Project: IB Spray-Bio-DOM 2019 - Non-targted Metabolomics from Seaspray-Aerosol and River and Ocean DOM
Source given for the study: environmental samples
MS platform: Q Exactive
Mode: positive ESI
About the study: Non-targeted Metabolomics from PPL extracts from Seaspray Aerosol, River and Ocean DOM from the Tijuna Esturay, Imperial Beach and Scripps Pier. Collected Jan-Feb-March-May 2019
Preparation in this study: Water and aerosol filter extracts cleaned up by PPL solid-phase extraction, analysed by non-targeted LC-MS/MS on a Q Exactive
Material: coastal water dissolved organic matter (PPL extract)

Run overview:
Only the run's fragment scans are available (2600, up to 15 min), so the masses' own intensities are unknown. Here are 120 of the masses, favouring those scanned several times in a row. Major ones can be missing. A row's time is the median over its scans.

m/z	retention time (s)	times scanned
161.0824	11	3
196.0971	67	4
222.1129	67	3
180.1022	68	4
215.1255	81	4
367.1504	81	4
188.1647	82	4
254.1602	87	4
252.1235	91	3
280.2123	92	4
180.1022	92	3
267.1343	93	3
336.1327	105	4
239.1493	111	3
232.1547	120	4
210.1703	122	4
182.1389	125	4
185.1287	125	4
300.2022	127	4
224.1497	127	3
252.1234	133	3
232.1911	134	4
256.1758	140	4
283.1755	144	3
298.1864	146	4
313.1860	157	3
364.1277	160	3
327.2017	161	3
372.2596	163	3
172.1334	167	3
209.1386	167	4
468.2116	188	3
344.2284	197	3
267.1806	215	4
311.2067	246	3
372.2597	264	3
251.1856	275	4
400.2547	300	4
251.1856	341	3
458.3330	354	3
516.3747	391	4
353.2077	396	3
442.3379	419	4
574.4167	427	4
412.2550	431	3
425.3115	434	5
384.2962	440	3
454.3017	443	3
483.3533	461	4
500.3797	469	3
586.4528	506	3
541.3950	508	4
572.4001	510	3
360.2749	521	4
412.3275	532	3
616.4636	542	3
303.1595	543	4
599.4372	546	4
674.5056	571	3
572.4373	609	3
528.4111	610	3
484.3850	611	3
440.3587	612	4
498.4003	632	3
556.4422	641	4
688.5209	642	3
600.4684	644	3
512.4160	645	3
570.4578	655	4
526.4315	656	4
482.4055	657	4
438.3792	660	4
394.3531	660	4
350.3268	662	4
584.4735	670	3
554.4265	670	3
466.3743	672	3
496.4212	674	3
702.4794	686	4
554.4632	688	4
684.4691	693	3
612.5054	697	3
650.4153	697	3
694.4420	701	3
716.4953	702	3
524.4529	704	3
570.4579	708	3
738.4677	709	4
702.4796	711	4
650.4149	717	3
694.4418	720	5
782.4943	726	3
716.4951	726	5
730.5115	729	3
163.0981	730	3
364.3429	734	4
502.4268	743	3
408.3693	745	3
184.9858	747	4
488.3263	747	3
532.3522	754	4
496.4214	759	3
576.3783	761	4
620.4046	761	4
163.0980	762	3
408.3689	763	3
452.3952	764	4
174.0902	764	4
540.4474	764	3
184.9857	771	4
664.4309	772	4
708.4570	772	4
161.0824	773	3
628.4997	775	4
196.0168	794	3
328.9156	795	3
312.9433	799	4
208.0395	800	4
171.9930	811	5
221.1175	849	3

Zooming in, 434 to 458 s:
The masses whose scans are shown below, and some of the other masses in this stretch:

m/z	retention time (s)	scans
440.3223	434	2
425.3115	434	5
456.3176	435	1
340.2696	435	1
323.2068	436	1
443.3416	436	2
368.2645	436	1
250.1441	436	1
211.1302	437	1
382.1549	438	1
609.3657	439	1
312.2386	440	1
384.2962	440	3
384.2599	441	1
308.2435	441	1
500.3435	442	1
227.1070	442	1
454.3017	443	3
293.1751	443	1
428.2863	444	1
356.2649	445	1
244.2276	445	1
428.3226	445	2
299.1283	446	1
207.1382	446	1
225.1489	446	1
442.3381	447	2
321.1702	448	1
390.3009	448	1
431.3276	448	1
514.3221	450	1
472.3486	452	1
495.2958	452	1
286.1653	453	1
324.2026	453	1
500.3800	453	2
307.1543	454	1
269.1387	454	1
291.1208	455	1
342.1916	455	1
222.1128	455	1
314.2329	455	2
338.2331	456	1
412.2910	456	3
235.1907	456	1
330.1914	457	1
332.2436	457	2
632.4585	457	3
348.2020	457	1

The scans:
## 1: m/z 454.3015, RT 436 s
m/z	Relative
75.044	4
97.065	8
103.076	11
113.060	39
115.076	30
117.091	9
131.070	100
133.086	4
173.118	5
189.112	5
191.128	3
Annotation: Best ion formula, uncertain: C21H44NO9+. Confidence 0.66.
Fragment ions: 189.112: C9H17O4+; 173.118: C9H17O3+; 131.070: C6H11O3+; 117.091: C6H13O2+; 115.076: C6H11O2+; 113.060: C6H9O2+; 103.076: C5H11O2+; 97.065: C6H9O+; 75.044: C3H7O2+

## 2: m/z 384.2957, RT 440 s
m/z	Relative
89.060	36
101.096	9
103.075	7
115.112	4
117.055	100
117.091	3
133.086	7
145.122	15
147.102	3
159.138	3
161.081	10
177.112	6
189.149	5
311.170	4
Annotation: C18H42NO7+; most likely C18H38O7 as [M+NH4]+. No structure assigned. Confidence 0.86. Likely class: Organooxygen compounds.
Fragment ions: 189.149: C10H21O3+; 177.112: C8H17O4+; 161.081: C7H13O4+; 145.122: C8H17O2+; 117.055: C5H9O3+; 115.112: C7H15O+; 103.075: C5H11O2+; 101.096: C6H13O+; 89.060: C4H9O2+
Chance of each structure for C18H38O7 [M+NH4]+: CCCCOCCOCCOCCOCCOCCOCCOCC: 18%; other: 82%

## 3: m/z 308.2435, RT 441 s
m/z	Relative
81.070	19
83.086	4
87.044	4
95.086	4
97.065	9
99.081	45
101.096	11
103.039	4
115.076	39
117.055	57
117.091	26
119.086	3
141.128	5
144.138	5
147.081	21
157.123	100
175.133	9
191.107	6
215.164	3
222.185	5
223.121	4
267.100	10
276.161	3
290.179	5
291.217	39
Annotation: Ion formula C15H34NO5+; adduct and structure open. Confidence 0.95.
Fragment ions: 291.217: C15H31O5+; 222.185: C14H24NO+; 175.133: C9H19O3+; 157.123: C9H17O2+; 147.081: C10H11O+; 141.128: C9H17O+; 117.091: C6H13O2+; 117.055: C5H9O3+; 115.076: C6H11O2+; 103.039: C4H7O3+; 101.096: C6H13O+; 99.081: C6H11O+; 97.065: C6H9O+; 81.070: C6H9+

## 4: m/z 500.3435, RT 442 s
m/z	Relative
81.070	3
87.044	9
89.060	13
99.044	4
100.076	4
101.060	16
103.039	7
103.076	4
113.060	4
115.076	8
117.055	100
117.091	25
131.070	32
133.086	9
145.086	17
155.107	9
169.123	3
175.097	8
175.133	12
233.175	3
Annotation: C23H50NO10+; most likely C23H46O10 as [M+NH4]+. No structure assigned. Confidence 0.94.
Fragment ions: 175.133: C9H19O3+; 175.097: C8H15O4+; 155.107: C9H15O2+; 145.086: C7H13O3+; 131.070: C6H11O3+; 117.091: C6H13O2+; 117.055: C5H9O3+; 115.076: C6H11O2+; 103.076: C5H11O2+; 103.039: C4H7O3+; 101.060: C5H9O2+; 89.060: C4H9O2+; 87.044: C4H7O2+

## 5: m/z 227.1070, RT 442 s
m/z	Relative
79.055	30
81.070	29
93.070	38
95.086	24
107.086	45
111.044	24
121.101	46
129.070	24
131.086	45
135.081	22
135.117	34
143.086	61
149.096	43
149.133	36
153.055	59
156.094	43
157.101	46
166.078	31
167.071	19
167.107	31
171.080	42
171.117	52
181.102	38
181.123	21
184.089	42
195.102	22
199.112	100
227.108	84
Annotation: Ion formula C15H15O2+; adduct and structure open. Confidence 0.99.
Fragment ions: 227.108: precursor; 199.112: C14H15O+; 184.089: C13H12O+•; 181.102: C14H13+; 171.117: C13H15+; 171.080: C12H11O+; 166.078: C13H10+•; 157.101: C12H13+; 156.094: C12H12+•; 143.086: C11H11+; 135.081: C9H11O+; 131.086: C10H11+; 129.070: C10H9+; 111.044: C6H7O2+; 107.086: C8H11+; 95.086: C7H11+; 93.070: C7H9+; 81.070: C6H9+; 79.055: C6H7+

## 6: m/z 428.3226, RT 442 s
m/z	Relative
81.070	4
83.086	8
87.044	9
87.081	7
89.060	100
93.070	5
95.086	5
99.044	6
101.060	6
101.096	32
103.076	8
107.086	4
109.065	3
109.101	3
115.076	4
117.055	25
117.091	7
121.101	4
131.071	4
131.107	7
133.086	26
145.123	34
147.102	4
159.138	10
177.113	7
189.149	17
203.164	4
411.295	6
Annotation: C20H46NO8+; most likely C20H42O8 as [M+NH4]+. No structure assigned. Confidence 0.90. Likely class: Organooxygen compounds.
Fragment ions: 411.295: C20H43O8+; 189.149: C10H21O3+; 177.113: C8H17O4+; 159.138: C9H19O2+; 147.102: C7H15O3+; 145.123: C8H17O2+; 131.107: C7H15O2+; 121.101: C9H13+; 117.091: C6H13O2+; 117.055: C5H9O3+; 115.076: C6H11O2+; 103.076: C5H11O2+; 101.096: C6H13O+; 101.060: C5H9O2+; 99.044: C5H7O2+; 95.086: C7H11+; 93.070: C7H9+; 89.060: C4H9O2+; 87.081: C5H11O+; 87.044: C4H7O2+; 83.086: C6H11+

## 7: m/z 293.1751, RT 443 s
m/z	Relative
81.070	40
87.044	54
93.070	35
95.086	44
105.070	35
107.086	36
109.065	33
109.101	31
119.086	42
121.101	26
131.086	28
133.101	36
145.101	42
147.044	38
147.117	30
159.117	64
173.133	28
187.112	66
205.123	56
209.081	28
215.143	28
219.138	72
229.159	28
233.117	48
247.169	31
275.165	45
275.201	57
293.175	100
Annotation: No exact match. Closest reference: parthenolide, C=C1C(=O)OC2C1CCC(C)=CCCC1(C)OC21 ([M+H]+ 249.1485), shifted by +44.0262 (+C2H4O). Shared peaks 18, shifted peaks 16. Formula C17H24O4, [M+H]+. The link is tentative.
Fragment ions: 293.175: precursor; 275.165: C17H23O3+; 247.169: C16H23O2+; 233.117: C14H17O3+; 229.159: C16H21O+; 219.138: C14H19O2+; 215.143: C15H19O+; 205.123: C13H17O2+; 187.112: C13H15O+; 159.117: C12H15+; 147.117: C11H15+; 145.101: C11H13+; 131.086: C10H11+; 121.101: C9H13+; 119.086: C9H11+; 109.101: C8H13+; 109.065: C7H9O+; 107.086: C8H11+; 105.070: C8H9+; 95.086: C7H11+; 93.070: C7H9+; 81.070: C6H9+

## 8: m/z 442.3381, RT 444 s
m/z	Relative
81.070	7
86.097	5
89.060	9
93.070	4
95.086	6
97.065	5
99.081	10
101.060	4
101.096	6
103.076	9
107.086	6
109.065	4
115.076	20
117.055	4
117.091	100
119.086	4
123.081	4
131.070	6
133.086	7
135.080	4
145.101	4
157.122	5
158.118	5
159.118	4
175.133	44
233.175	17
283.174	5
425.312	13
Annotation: Tentatively PPG (7), CC(O)COC(C)COC(C)COC(C)COC(C)COC(C)COC(C)CO (C21H44O8, [M+NH4]+). Confidence 0.63. Likely class: Organooxygen compounds.
Fragment ions: 425.312: C21H45O8+; 233.175: C12H25O4+; 175.133: C9H19O3+; 158.118: C8H16NO2+; 157.122: C9H17O2+; 131.070: C6H11O3+; 117.091: C6H13O2+; 115.076: C6H11O2+; 107.086: C8H11+; 103.076: C5H11O2+; 101.096: C6H13O+; 101.060: C5H9O2+; 99.081: C6H11O+; 97.065: C6H9O+; 95.086: C7H11+; 89.060: C4H9O2+; 81.070: C6H9+
Chance of each structure for C21H44O8 [M+NH4]+: PPG (7), CC(O)COC(C)COC(C)COC(C)COC(C)COC(C)COC(C)CO: 63%; CC(O)COCC(C)OCC(C)OCC(C)OCC(C)OCC(C)OCC(C)O: 4%; other: 33%

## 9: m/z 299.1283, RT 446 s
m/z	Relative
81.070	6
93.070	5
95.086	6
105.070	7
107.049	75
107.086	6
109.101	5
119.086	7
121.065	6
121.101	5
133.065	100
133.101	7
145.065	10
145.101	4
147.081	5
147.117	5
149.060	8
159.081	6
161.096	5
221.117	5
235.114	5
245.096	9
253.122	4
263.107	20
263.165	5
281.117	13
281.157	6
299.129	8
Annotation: Level 3: C18H18O4 | [M+H]+ | Enterolactone or isomer | O=C1OCC(Cc2cccc(O)c2)C1Cc1cccc(O)c1. Belongs to Lignans, neolignans and related compounds / Furanoid lignans.
Fragment ions: 299.129: precursor; 281.117: C18H17O3+; 263.107: C18H15O2+; 253.122: C17H17O2+; 245.096: C18H13O+; 159.081: C11H11O+; 149.060: C9H9O2+; 147.081: C10H11O+; 145.065: C10H9O+; 133.065: C9H9O+; 121.065: C8H9O+; 107.049: C7H7O+; 105.070: C8H9+

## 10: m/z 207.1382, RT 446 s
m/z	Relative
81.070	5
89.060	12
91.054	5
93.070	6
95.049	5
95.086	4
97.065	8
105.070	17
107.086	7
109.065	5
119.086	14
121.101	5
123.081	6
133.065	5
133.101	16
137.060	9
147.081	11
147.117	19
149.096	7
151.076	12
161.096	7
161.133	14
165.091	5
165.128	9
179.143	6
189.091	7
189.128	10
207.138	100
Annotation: Ion formula C13H19O2+; adduct and structure open. Confidence 1.00.
Fragment ions: 207.138: precursor; 189.128: C13H17O+; 179.143: C12H19O+; 165.128: C11H17O+; 165.091: C10H13O2+; 161.133: C12H17+; 161.096: C11H13O+; 151.076: C9H11O2+; 149.096: C10H13O+; 147.117: C11H15+; 147.081: C10H11O+; 137.060: C8H9O2+; 133.065: C9H9O+; 123.081: C8H11O+; 121.101: C9H13+; 119.086: C9H11+; 109.065: C7H9O+; 107.086: C8H11+; 105.070: C8H9+; 97.065: C6H9O+; 95.086: C7H11+; 95.049: C6H7O+; 93.070: C7H9+; 91.054: C7H7+; 81.070: C6H9+

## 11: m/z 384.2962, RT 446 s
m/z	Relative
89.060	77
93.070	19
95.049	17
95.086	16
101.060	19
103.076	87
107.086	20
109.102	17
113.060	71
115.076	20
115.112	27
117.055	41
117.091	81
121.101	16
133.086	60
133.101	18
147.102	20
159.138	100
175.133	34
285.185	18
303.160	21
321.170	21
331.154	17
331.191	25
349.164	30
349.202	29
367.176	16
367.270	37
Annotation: C18H42NO7+; most likely C18H38O7 as [M+NH4]+. No structure assigned. Confidence 0.97.
Fragment ions: 367.270: C18H39O7+; 175.133: C9H19O3+; 159.138: C9H19O2+; 147.102: C7H15O3+; 121.101: C9H13+; 117.091: C6H13O2+; 117.055: C5H9O3+; 115.112: C7H15O+; 115.076: C6H11O2+; 113.060: C6H9O2+; 109.102: C8H13+; 107.086: C8H11+; 103.076: C5H11O2+; 101.060: C5H9O2+; 95.086: C7H11+; 95.049: C6H7O+; 93.070: C7H9+; 89.060: C4H9O2+
Chance of each structure for C18H38O7 [M+NH4]+: CCCCCOCCOCCOCCOCCOCCOCCOC: 8%; COCCOCCOCCOCCOCCOCCOCCC(C)C: 4%; CCC(C)COCCOCCOCCOCCOCCOCCOC: 3%; other: 85%

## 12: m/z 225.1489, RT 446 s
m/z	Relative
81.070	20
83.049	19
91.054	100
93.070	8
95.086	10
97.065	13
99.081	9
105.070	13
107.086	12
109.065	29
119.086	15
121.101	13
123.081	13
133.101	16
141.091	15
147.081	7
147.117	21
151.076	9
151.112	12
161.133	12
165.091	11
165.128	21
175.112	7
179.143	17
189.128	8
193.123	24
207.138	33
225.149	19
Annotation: Formula C13H20O3, ion [M+H]+. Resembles Methyl jasmonate (C(C=CCC)C1C(=O)CCC1CC(=O)OC) but not peak for peak; possibly an isomer. Belongs to Lipids and lipid-like molecules / Fatty Acyls.
Fragment ions: 225.149: precursor; 207.138: C13H19O2+; 193.123: C12H17O2+; 189.128: C13H17O+; 175.112: C12H15O+; 165.128: C11H17O+; 165.091: C10H13O2+; 161.133: C12H17+; 151.112: C10H15O+; 151.076: C9H11O2+; 147.117: C11H15+; 123.081: C8H11O+; 121.101: C9H13+; 119.086: C9H11+; 109.065: C7H9O+; 107.086: C8H11+; 105.070: C8H9+; 97.065: C6H9O+; 95.086: C7H11+; 93.070: C7H9+; 91.054: C7H7+; 83.049: C5H7O+; 81.070: C6H9+

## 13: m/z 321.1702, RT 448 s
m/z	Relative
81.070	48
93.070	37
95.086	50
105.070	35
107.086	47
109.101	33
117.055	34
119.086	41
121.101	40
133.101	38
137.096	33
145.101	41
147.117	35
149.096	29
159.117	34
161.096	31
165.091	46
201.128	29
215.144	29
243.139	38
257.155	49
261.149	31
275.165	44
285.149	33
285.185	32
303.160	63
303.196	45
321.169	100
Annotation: Ion formula C18H25O5+; adduct and structure open. Confidence 0.97.
Fragment ions: 321.169: precursor; 303.160: C18H23O4+; 285.149: C18H21O3+; 275.165: C17H23O3+; 261.149: C16H21O3+; 257.155: C17H21O2+; 243.139: C16H19O2+; 215.144: C15H19O+; 201.128: C14H17O+; 165.091: C10H13O2+; 161.096: C11H13O+; 159.117: C12H15+; 149.096: C10H13O+; 147.117: C11H15+; 145.101: C11H13+; 137.096: C9H13O+; 121.101: C9H13+; 119.086: C9H11+; 117.055: C5H9O3+; 109.101: C8H13+; 107.086: C8H11+; 105.070: C8H9+; 95.086: C7H11+; 93.070: C7H9+; 81.070: C6H9+

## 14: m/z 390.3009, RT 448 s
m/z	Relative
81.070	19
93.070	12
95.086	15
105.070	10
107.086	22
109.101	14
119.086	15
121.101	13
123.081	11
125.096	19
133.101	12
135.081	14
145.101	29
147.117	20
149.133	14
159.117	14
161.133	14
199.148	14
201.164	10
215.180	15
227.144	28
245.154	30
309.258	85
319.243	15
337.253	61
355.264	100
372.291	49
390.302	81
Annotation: Ion formula C24H40NO3+; adduct and structure open. Confidence 0.98. Likely class: Steroids and steroid derivatives.
Fragment ions: 390.302: precursor; 355.264: C24H35O2+; 337.253: C24H33O+; 309.258: C23H33+; 245.154: C16H21O2+; 215.180: C16H23+; 201.164: C15H21+; 199.148: C15H19+; 161.133: C12H17+; 159.117: C12H15+; 149.133: C11H17+; 147.117: C11H15+; 145.101: C11H13+; 135.081: C9H11O+; 125.096: C8H13O+; 123.081: C8H11O+; 121.101: C9H13+; 119.086: C9H11+; 109.101: C8H13+; 107.086: C8H11+; 105.070: C8H9+; 95.086: C7H11+; 93.070: C7H9+; 81.070: C6H9+

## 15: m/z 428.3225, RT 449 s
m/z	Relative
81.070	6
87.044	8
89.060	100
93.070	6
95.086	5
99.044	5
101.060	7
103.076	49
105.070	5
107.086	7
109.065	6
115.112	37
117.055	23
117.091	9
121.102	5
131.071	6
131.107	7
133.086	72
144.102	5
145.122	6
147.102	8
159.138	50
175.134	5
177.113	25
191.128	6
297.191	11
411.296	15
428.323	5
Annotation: C20H46NO8+; most likely C20H42O8 as [M+NH4]+. No structure assigned. Confidence 0.98. Likely class: Organooxygen compounds.
Fragment ions: 428.323: precursor; 411.296: C20H43O8+; 297.191: C13H29O7+; 191.128: C9H19O4+; 177.113: C8H17O4+; 175.134: C9H19O3+; 159.138: C9H19O2+; 147.102: C7H15O3+; 145.122: C8H17O2+; 131.107: C7H15O2+; 131.071: C6H11O3+; 121.102: C9H13+; 117.091: C6H13O2+; 117.055: C5H9O3+; 115.112: C7H15O+; 109.065: C7H9O+; 107.086: C8H11+; 105.070: C8H9+; 103.076: C5H11O2+; 101.060: C5H9O2+; 99.044: C5H7O2+; 95.086: C7H11+; 93.070: C7H9+; 89.060: C4H9O2+; 87.044: C4H7O2+; 81.070: C6H9+
Chance of each structure for C20H42O8 [M+NH4]+: CCC(C)COCCOCCOCCOCCOCCOCCOCCOC: 7%; CCCCCOCCOCCOCCOCCOCCOCCOCCOC: 6%; other: 87%

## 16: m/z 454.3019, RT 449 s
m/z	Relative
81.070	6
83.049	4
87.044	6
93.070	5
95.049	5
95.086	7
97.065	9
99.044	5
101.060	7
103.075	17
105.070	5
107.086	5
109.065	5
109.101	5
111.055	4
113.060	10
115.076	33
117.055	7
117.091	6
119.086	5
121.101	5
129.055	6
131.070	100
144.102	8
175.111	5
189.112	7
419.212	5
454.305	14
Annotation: C21H44NO9+; most likely C21H40O9 as [M+NH4]+. No structure assigned. This scan alone may not settle the call. Confidence 0.88.
Fragment ions: 454.305: precursor; 189.112: C9H17O4+; 175.111: C12H15O+; 131.070: C6H11O3+; 129.055: C6H9O3+; 121.101: C9H13+; 119.086: C9H11+; 117.091: C6H13O2+; 117.055: C5H9O3+; 115.076: C6H11O2+; 113.060: C6H9O2+; 109.101: C8H13+; 109.065: C7H9O+; 107.086: C8H11+; 105.070: C8H9+; 103.075: C5H11O2+; 101.060: C5H9O2+; 99.044: C5H7O2+; 97.065: C6H9O+; 95.086: C7H11+; 95.049: C6H7O+; 93.070: C7H9+; 87.044: C4H7O2+; 83.049: C5H7O+; 81.070: C6H9+

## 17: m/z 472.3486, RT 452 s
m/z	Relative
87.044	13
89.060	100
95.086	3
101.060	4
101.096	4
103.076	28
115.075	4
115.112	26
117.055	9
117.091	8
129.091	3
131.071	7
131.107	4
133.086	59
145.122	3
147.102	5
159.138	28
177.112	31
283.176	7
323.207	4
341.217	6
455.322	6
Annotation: C22H50NO9+; most likely C22H46O9 as [M+NH4]+. No structure assigned. Confidence 0.97.
Fragment ions: 455.322: C22H47O9+; 341.217: C15H33O8+; 283.176: C12H27O7+; 177.112: C8H17O4+; 159.138: C9H19O2+; 147.102: C7H15O3+; 131.107: C7H15O2+; 131.071: C6H11O3+; 117.091: C6H13O2+; 117.055: C5H9O3+; 115.112: C7H15O+; 103.076: C5H11O2+; 89.060: C4H9O2+; 87.044: C4H7O2+

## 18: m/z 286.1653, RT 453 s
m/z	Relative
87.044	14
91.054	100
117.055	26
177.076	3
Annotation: Ion formula C14H24NO5+; adduct and structure open. Confidence 1.00.
Fragment ions: 117.055: C5H9O3+; 91.054: C7H7+; 87.044: C4H7O2+

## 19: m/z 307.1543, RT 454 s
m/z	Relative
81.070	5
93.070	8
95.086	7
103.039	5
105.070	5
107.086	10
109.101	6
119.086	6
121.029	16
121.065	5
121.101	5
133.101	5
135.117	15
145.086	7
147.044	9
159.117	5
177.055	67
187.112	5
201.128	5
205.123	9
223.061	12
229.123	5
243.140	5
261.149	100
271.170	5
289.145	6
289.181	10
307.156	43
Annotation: Ion formula C17H23O5+; adduct and structure open. Confidence 0.99.
Fragment ions: 307.156: precursor; 261.149: C16H21O3+; 229.123: C15H17O2+; 223.061: C11H11O5+; 205.123: C13H17O2+; 201.128: C14H17O+; 187.112: C13H15O+; 177.055: C10H9O3+; 159.117: C12H15+; 147.044: C9H7O2+; 145.086: C7H13O3+; 135.117: C10H15+; 121.101: C9H13+; 121.065: C8H9O+; 121.029: C7H5O2+; 119.086: C9H11+; 109.101: C8H13+; 107.086: C8H11+; 105.070: C8H9+; 103.039: C4H7O3+; 95.086: C7H11+; 93.070: C7H9+; 81.070: C6H9+

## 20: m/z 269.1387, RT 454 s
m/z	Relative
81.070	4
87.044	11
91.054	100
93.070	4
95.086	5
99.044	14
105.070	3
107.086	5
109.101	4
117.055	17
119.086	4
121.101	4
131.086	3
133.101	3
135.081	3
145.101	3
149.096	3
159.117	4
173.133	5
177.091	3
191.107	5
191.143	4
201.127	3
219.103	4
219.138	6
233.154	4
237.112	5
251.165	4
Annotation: Ion formula C14H21O5+; adduct and structure open. Confidence 0.97.
Fragment ions: 237.112: C13H17O4+; 219.103: C13H15O3+; 191.143: C13H19O+; 191.107: C12H15O2+; 173.133: C13H17+; 159.117: C12H15+; 121.101: C9H13+; 117.055: C5H9O3+; 109.101: C8H13+; 107.086: C8H11+; 99.044: C5H7O2+; 95.086: C7H11+; 91.054: C7H7+; 87.044: C4H7O2+; 81.070: C6H9+

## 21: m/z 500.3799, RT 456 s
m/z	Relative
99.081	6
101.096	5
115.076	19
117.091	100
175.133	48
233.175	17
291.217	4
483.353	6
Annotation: [M+NH4]+ of C24H50O9, probably PPG (8), CC(O)COC(C)COC(C)COC(C)COC(C)COC(C)COC(C)COC(C)CO. Confidence 0.77. Likely class: Organooxygen compounds.
Fragment ions: 483.353: C24H51O9+; 233.175: C12H25O4+; 175.133: C9H19O3+; 117.091: C6H13O2+; 115.076: C6H11O2+; 101.096: C6H13O+; 99.081: C6H11O+
Chance of each structure for C24H50O9 [M+NH4]+: PPG (8), CC(O)COC(C)COC(C)COC(C)COC(C)COC(C)COC(C)COC(C)CO: 77%; OCCCOCCCOCCCOCCCOCCCOCCCOCCCOCCCO: 5%; CC(O)COC(C)COC(C)COC(C)COCC(C)OCC(C)OCC(C)OCC(C)O: 4%; other: 14%

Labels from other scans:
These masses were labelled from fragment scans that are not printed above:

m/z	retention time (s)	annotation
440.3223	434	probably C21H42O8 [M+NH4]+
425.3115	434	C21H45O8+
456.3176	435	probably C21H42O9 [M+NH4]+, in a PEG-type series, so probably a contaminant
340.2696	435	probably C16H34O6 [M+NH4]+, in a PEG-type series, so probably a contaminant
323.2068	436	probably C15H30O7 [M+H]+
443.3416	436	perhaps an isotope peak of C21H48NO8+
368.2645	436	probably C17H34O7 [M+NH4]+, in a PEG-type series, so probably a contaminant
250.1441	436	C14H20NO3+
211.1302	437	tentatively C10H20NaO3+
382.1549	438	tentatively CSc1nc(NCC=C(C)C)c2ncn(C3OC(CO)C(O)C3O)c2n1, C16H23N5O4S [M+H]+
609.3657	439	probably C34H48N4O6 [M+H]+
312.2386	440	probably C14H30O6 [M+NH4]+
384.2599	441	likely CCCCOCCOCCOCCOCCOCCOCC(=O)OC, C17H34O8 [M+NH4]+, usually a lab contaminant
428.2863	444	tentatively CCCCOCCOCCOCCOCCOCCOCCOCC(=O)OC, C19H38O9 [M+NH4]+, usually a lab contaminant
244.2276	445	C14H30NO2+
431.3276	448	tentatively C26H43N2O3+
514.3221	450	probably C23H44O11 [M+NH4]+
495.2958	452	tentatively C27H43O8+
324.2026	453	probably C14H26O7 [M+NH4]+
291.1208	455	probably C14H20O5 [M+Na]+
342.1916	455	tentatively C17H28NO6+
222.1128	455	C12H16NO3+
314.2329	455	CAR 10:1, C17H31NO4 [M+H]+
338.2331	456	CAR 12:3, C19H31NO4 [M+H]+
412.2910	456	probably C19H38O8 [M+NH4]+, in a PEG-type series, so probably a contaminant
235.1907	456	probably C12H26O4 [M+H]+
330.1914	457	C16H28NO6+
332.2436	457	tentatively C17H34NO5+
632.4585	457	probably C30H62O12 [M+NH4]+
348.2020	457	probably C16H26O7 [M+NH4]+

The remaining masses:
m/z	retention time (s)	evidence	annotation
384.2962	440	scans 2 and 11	probably C18H38O7 [M+NH4]+, in a PEG-type series, so probably a contaminant
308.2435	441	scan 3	C15H34NO5+
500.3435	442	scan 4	probably C23H46O10 [M+NH4]+, in a PEG-type series, so probably a contaminant
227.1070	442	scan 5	C15H15O2+
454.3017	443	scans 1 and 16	probably C21H40O9 [M+NH4]+
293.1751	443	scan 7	probably C17H24O4 [M+H]+
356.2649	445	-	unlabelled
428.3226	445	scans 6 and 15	probably C20H42O8 [M+NH4]+, in a PEG-type series, so probably a contaminant
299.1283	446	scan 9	tentatively Enterolactone or an isomer, C18H18O4 [M+H]+
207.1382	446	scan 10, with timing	probably [M+H-H2O]+ of the molecule that gives 225.1489 (tentatively Methyl jasmonate or an isomer)
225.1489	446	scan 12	tentatively Methyl jasmonate or an isomer, C13H20O3 [M+H]+
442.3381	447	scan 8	tentatively PPG (7), C21H44O8 [M+NH4]+, usually a lab contaminant
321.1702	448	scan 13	C18H25O5+
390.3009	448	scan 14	C24H40NO3+
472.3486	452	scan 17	probably C22H46O9 [M+NH4]+, in a PEG-type series, so probably a contaminant
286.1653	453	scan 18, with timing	probably [M+NH4]+ of the molecule that gives 291.1208 (C14H20O5)
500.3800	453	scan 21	likely PPG (8), C24H50O9 [M+NH4]+, usually a lab contaminant
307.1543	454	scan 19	C17H23O5+
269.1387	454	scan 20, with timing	probably [M+H]+ of the molecule that gives 291.1208 (C14H20O5)

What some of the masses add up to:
- At 446 s, 2 masses probably come from one molecule, tentatively Methyl jasmonate or an isomer (C13H20O3): 225.1489 [M+H]+ and 207.1382 [M+H-H2O]+.
- At 455 s, 3 masses probably come from one molecule, C14H20O5: 291.1208 [M+Na]+, 269.1387 [M+H]+ and 286.1653 [M+NH4]+.